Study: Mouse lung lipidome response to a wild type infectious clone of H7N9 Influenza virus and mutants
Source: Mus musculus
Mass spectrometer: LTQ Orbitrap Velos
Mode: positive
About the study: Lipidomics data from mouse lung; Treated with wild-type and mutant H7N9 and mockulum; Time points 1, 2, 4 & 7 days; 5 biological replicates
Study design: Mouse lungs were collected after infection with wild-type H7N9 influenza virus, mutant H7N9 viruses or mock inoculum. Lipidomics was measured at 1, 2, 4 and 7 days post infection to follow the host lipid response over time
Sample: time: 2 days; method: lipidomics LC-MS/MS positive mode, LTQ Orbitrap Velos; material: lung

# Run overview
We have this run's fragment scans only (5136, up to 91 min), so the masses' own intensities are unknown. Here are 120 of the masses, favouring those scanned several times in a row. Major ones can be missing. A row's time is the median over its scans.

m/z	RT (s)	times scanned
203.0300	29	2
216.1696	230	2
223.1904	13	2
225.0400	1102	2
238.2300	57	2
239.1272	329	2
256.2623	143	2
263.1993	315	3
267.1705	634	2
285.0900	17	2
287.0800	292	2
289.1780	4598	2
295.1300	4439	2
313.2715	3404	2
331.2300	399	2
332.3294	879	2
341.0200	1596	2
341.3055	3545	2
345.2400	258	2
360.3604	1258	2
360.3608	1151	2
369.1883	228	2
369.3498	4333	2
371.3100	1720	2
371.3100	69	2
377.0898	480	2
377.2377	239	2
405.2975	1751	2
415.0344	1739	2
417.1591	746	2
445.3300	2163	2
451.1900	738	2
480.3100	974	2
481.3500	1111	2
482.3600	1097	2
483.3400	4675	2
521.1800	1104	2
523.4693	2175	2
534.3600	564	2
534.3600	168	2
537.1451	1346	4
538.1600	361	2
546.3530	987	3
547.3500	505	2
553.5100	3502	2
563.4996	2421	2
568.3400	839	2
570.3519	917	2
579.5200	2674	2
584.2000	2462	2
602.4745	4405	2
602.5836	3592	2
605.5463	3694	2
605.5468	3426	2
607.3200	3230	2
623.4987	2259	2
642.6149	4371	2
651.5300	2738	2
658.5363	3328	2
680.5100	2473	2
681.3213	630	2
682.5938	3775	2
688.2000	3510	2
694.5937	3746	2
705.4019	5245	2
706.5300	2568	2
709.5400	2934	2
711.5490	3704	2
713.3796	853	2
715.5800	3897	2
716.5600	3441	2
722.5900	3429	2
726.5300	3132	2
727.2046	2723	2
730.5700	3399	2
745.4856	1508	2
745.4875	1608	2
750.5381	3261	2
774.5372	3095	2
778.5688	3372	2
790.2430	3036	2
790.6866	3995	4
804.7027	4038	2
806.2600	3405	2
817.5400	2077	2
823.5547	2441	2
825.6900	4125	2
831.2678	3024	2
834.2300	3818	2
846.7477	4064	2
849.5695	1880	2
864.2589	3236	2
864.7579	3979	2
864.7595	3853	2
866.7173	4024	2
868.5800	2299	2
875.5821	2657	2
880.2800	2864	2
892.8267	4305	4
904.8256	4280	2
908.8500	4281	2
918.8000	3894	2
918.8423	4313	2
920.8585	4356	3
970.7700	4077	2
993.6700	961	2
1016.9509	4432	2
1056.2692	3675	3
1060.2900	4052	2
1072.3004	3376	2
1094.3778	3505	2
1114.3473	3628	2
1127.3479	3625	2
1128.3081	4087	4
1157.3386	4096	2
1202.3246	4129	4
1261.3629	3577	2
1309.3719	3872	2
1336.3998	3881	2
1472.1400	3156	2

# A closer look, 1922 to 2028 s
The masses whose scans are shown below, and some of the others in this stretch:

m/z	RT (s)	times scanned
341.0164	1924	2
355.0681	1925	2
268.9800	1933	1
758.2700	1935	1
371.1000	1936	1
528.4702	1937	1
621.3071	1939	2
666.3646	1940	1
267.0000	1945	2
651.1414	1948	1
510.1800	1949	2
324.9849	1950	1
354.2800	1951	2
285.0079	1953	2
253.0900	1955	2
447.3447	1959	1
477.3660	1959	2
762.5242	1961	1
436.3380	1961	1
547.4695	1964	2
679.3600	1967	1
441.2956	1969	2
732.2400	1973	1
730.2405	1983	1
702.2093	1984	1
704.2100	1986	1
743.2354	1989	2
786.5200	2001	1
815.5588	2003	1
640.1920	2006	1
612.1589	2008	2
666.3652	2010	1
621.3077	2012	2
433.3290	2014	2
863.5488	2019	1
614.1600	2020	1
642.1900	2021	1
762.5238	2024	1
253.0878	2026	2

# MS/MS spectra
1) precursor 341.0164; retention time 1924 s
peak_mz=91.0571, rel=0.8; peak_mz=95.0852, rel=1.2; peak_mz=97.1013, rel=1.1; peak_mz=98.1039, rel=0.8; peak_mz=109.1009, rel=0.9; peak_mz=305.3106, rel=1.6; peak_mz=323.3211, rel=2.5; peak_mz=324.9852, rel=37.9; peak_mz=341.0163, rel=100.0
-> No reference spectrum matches. Candidate ion formulas, none certain: C10H15O9P2+ 0.38.

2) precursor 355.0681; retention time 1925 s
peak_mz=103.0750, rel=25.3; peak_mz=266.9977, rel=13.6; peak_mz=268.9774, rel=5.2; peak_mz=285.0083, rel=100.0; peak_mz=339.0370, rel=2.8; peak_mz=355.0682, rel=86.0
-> Reads as siloxane background ion. Estimated probability 0.95.

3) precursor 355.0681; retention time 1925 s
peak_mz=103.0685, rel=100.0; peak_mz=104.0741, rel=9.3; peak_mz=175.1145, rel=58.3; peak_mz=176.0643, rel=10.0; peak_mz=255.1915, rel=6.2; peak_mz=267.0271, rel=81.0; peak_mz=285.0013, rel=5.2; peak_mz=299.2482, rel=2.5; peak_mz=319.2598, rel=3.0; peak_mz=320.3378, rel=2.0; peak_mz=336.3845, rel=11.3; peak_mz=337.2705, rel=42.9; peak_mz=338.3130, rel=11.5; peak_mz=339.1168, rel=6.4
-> Reads as siloxane background ion. A better scan would help confirm this. Estimated probability 0.93.

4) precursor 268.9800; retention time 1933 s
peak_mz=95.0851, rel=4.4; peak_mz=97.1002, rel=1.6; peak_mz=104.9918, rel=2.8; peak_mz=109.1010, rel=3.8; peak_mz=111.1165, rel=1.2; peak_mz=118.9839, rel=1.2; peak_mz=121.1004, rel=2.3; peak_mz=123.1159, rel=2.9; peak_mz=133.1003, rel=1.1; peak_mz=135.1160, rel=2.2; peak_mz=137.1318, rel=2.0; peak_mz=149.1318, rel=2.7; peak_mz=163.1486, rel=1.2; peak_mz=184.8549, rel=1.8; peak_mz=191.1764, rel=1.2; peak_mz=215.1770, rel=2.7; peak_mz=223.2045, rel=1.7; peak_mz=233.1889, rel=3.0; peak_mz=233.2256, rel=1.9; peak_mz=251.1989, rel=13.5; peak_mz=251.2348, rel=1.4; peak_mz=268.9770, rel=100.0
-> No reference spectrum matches. No confident formula.

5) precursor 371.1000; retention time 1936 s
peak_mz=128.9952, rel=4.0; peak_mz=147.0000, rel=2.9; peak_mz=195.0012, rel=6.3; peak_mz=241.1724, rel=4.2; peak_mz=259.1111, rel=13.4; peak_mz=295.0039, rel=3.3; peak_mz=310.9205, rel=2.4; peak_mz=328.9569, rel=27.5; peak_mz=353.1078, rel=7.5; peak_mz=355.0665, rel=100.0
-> Reads as siloxane background ion. A better scan would help confirm this. Estimated probability 0.86.

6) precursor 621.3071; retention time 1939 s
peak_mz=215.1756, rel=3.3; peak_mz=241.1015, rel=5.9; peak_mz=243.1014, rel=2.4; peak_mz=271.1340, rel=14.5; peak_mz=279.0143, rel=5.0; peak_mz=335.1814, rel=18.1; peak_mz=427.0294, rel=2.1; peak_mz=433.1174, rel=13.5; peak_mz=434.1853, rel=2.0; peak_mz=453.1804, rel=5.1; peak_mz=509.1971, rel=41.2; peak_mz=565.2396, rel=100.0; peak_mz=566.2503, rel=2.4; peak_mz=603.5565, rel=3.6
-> Ion formula C33H51O7P2+; adduct and structure open. A better scan would help confirm this. Some main peaks are unassigned, so the spectrum may be mixed.

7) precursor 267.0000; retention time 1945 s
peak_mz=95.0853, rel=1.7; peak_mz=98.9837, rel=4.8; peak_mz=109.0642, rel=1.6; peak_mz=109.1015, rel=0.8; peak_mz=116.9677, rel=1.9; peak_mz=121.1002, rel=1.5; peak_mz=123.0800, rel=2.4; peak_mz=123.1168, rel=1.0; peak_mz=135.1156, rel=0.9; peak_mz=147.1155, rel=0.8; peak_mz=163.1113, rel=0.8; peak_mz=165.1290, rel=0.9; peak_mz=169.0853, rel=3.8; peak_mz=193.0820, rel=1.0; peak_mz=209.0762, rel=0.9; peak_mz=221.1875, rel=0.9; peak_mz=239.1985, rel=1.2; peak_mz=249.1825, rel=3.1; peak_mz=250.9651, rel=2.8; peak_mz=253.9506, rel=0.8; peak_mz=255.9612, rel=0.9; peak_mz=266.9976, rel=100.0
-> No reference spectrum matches. No confident formula.

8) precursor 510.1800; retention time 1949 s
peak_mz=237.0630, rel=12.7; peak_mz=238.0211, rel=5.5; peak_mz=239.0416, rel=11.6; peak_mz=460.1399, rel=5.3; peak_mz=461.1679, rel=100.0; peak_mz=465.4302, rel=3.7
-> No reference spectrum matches. Candidate ion formulas, none certain: C28H27F3N3OS+ 0.49.

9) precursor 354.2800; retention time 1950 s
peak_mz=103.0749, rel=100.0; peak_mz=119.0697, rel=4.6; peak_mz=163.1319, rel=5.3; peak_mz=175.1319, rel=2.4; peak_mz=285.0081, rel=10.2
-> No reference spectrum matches. No confident formula. Small ions: 103.0749 C5H11O2+.

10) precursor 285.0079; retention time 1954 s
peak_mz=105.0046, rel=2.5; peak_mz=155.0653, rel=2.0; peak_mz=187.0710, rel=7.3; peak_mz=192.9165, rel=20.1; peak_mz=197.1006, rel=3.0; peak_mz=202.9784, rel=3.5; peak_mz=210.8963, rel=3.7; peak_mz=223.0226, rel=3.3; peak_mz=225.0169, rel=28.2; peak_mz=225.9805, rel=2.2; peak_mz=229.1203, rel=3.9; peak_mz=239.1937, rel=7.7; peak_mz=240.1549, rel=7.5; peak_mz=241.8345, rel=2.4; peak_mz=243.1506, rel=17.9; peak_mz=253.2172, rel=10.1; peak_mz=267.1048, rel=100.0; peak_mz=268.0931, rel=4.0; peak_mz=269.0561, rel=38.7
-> Reads as inorganic or metal-containing ion. A better scan would help confirm this. Estimated probability 0.78.

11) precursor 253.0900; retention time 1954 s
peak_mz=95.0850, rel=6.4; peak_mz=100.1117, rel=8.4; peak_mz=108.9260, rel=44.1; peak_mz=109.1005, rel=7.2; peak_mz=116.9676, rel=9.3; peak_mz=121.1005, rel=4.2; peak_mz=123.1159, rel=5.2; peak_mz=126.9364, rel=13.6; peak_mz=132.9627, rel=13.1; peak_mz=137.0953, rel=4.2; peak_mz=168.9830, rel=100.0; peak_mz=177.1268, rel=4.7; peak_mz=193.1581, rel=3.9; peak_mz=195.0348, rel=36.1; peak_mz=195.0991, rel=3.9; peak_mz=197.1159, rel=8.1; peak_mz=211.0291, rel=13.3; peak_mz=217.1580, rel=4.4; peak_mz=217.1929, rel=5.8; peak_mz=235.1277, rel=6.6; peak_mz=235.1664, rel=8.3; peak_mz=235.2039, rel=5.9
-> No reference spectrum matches. No confident formula. Small ions: 123.1159 C9H15+, 109.1005 C8H13+, 95.0850 C7H11+.

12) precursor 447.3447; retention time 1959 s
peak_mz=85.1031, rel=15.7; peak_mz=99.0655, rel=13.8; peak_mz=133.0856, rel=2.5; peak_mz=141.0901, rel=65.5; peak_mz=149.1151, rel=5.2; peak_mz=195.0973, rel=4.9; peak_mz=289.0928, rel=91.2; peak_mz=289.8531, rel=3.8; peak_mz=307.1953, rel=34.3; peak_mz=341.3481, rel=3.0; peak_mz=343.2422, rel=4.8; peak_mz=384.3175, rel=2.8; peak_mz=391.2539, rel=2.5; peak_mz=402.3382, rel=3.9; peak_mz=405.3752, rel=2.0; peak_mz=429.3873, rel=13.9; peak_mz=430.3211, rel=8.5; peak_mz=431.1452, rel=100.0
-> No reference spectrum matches. No confident formula. Small ions: 141.0901 C8H13O2+, 99.0655 C3H7N4+.

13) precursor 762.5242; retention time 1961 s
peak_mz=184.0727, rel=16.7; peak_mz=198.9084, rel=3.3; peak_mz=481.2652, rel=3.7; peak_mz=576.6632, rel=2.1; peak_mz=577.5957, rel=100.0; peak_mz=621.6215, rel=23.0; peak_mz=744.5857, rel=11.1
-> Tentative composition C40H77NO10P+.

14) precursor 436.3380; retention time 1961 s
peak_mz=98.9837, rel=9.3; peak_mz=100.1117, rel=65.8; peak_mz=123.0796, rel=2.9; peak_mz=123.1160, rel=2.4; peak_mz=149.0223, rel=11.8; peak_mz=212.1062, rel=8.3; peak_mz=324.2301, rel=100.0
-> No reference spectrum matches. Candidate ion formulas, none certain: C26H46NO4+ 0.09. Small ions: 100.1117 C6H14N+.

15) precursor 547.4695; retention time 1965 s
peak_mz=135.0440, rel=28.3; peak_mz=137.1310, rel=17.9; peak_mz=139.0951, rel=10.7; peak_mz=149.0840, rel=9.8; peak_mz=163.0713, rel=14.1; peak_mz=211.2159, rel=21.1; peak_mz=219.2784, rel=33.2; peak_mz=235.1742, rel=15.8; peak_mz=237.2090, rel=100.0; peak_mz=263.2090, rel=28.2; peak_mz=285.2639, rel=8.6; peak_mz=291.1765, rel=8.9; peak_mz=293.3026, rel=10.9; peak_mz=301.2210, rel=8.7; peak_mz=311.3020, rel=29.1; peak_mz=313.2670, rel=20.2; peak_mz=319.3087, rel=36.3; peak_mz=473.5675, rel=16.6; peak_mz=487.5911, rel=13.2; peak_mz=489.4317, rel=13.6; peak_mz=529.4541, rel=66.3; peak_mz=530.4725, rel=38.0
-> Ion formula C35H63O4+; adduct and structure open. A better scan would help confirm this.

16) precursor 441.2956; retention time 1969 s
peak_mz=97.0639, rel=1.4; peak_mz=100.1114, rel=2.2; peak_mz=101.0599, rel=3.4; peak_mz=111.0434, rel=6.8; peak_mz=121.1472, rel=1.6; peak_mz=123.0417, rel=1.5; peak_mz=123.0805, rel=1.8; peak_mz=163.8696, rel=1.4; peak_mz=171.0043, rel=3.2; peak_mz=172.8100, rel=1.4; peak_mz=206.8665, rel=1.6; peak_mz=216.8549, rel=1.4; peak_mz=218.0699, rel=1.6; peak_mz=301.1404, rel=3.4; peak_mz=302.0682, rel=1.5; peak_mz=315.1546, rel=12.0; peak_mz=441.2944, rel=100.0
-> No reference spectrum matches. No confident formula. Small ions: 123.0805 C8H11O+, 111.0434 C6H7O2+, 101.0599 C5H9O2+, 100.1114 C6H14N+.

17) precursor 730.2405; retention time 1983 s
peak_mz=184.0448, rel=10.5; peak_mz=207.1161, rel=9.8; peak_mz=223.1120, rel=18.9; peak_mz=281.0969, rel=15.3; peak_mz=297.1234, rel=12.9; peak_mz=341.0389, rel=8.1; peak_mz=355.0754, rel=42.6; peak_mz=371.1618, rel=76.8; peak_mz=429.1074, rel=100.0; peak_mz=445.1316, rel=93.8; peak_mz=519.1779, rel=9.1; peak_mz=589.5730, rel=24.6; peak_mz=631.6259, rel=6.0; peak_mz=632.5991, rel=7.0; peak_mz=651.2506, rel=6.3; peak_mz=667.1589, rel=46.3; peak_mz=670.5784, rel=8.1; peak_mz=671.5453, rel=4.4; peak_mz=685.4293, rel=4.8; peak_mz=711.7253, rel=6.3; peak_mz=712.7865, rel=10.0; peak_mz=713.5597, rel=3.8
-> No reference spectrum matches. Candidate ion formulas, none certain: C34H40N3O15+ 0.16.

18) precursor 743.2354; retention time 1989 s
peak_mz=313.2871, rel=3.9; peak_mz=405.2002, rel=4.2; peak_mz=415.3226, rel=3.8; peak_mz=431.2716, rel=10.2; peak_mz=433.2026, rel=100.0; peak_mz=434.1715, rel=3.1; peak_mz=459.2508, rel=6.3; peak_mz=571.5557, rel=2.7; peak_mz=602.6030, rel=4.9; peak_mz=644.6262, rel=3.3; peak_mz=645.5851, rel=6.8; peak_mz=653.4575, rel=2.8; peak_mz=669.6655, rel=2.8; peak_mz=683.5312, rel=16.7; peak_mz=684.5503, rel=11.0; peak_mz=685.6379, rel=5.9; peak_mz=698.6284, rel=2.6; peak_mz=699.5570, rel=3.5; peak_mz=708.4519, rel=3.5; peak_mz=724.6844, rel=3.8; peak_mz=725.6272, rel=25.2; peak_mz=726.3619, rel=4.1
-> Tentative composition C33H43O19+.

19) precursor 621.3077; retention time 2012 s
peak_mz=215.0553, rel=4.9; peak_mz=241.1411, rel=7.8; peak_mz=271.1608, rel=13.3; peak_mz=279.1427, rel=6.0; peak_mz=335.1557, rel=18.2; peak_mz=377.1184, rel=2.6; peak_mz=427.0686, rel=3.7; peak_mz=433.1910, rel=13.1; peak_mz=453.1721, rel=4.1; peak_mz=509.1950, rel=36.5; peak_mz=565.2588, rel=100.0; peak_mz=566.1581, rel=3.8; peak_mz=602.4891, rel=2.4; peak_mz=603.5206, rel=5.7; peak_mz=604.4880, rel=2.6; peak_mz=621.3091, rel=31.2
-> Ion formula C33H51O7P2+; adduct and structure open. A better scan would help confirm this.

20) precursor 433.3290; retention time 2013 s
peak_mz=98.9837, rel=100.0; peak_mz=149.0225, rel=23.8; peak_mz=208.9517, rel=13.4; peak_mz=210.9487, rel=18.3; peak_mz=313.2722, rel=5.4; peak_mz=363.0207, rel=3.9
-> Tentative composition C27H45O4+. Some main peaks are unassigned, so the spectrum may be mixed.

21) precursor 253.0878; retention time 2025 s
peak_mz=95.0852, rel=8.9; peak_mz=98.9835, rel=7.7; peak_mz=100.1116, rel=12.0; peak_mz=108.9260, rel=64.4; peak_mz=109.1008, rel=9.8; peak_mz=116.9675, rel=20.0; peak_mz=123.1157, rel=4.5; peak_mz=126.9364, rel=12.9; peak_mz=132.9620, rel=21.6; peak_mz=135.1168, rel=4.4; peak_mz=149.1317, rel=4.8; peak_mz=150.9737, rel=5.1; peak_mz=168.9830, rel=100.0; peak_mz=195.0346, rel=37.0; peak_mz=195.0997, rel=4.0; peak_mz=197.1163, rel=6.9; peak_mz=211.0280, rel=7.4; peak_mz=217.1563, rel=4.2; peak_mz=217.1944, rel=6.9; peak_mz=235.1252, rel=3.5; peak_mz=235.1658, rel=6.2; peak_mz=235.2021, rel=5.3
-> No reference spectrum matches. No confident formula. Small ions: 109.1008 C8H13+, 95.0852 C7H11+.

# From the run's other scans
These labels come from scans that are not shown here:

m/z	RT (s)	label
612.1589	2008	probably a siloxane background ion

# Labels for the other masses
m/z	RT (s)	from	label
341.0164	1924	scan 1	unknown
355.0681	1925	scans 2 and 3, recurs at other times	probably a siloxane background ion (perhaps background, or a peak's tail)
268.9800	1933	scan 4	unknown
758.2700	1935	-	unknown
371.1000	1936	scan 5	probably a siloxane background ion
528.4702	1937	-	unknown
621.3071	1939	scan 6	probably C33H51O7P2+ (the spectrum may be mixed)
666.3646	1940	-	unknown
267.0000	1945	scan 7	unknown
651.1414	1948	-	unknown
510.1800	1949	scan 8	unknown
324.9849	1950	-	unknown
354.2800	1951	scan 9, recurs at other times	unknown (perhaps background, or a peak's tail)
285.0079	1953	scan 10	probably an inorganic or metal-containing ion
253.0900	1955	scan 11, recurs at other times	unknown (perhaps background, or a peak's tail)
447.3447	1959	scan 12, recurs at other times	unknown (perhaps background, or a peak's tail)
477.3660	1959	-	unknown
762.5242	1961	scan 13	tentatively C40H77NO10P+
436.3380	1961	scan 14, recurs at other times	unknown (perhaps background, or a peak's tail)
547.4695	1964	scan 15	probably C35H63O4+
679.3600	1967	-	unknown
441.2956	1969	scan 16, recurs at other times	unknown (perhaps background, or a peak's tail)
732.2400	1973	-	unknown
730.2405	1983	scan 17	unknown
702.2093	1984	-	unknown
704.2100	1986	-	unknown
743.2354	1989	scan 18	tentatively C33H43O19+
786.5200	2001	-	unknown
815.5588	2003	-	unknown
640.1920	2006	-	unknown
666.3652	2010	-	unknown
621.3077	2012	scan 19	probably C33H51O7P2+
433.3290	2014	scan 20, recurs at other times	tentatively C27H45O4+ (the spectrum may be mixed) (perhaps background, or a peak's tail)
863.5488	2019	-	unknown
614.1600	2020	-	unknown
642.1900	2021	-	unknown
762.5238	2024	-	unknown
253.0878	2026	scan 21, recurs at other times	unknown (perhaps background, or a peak's tail)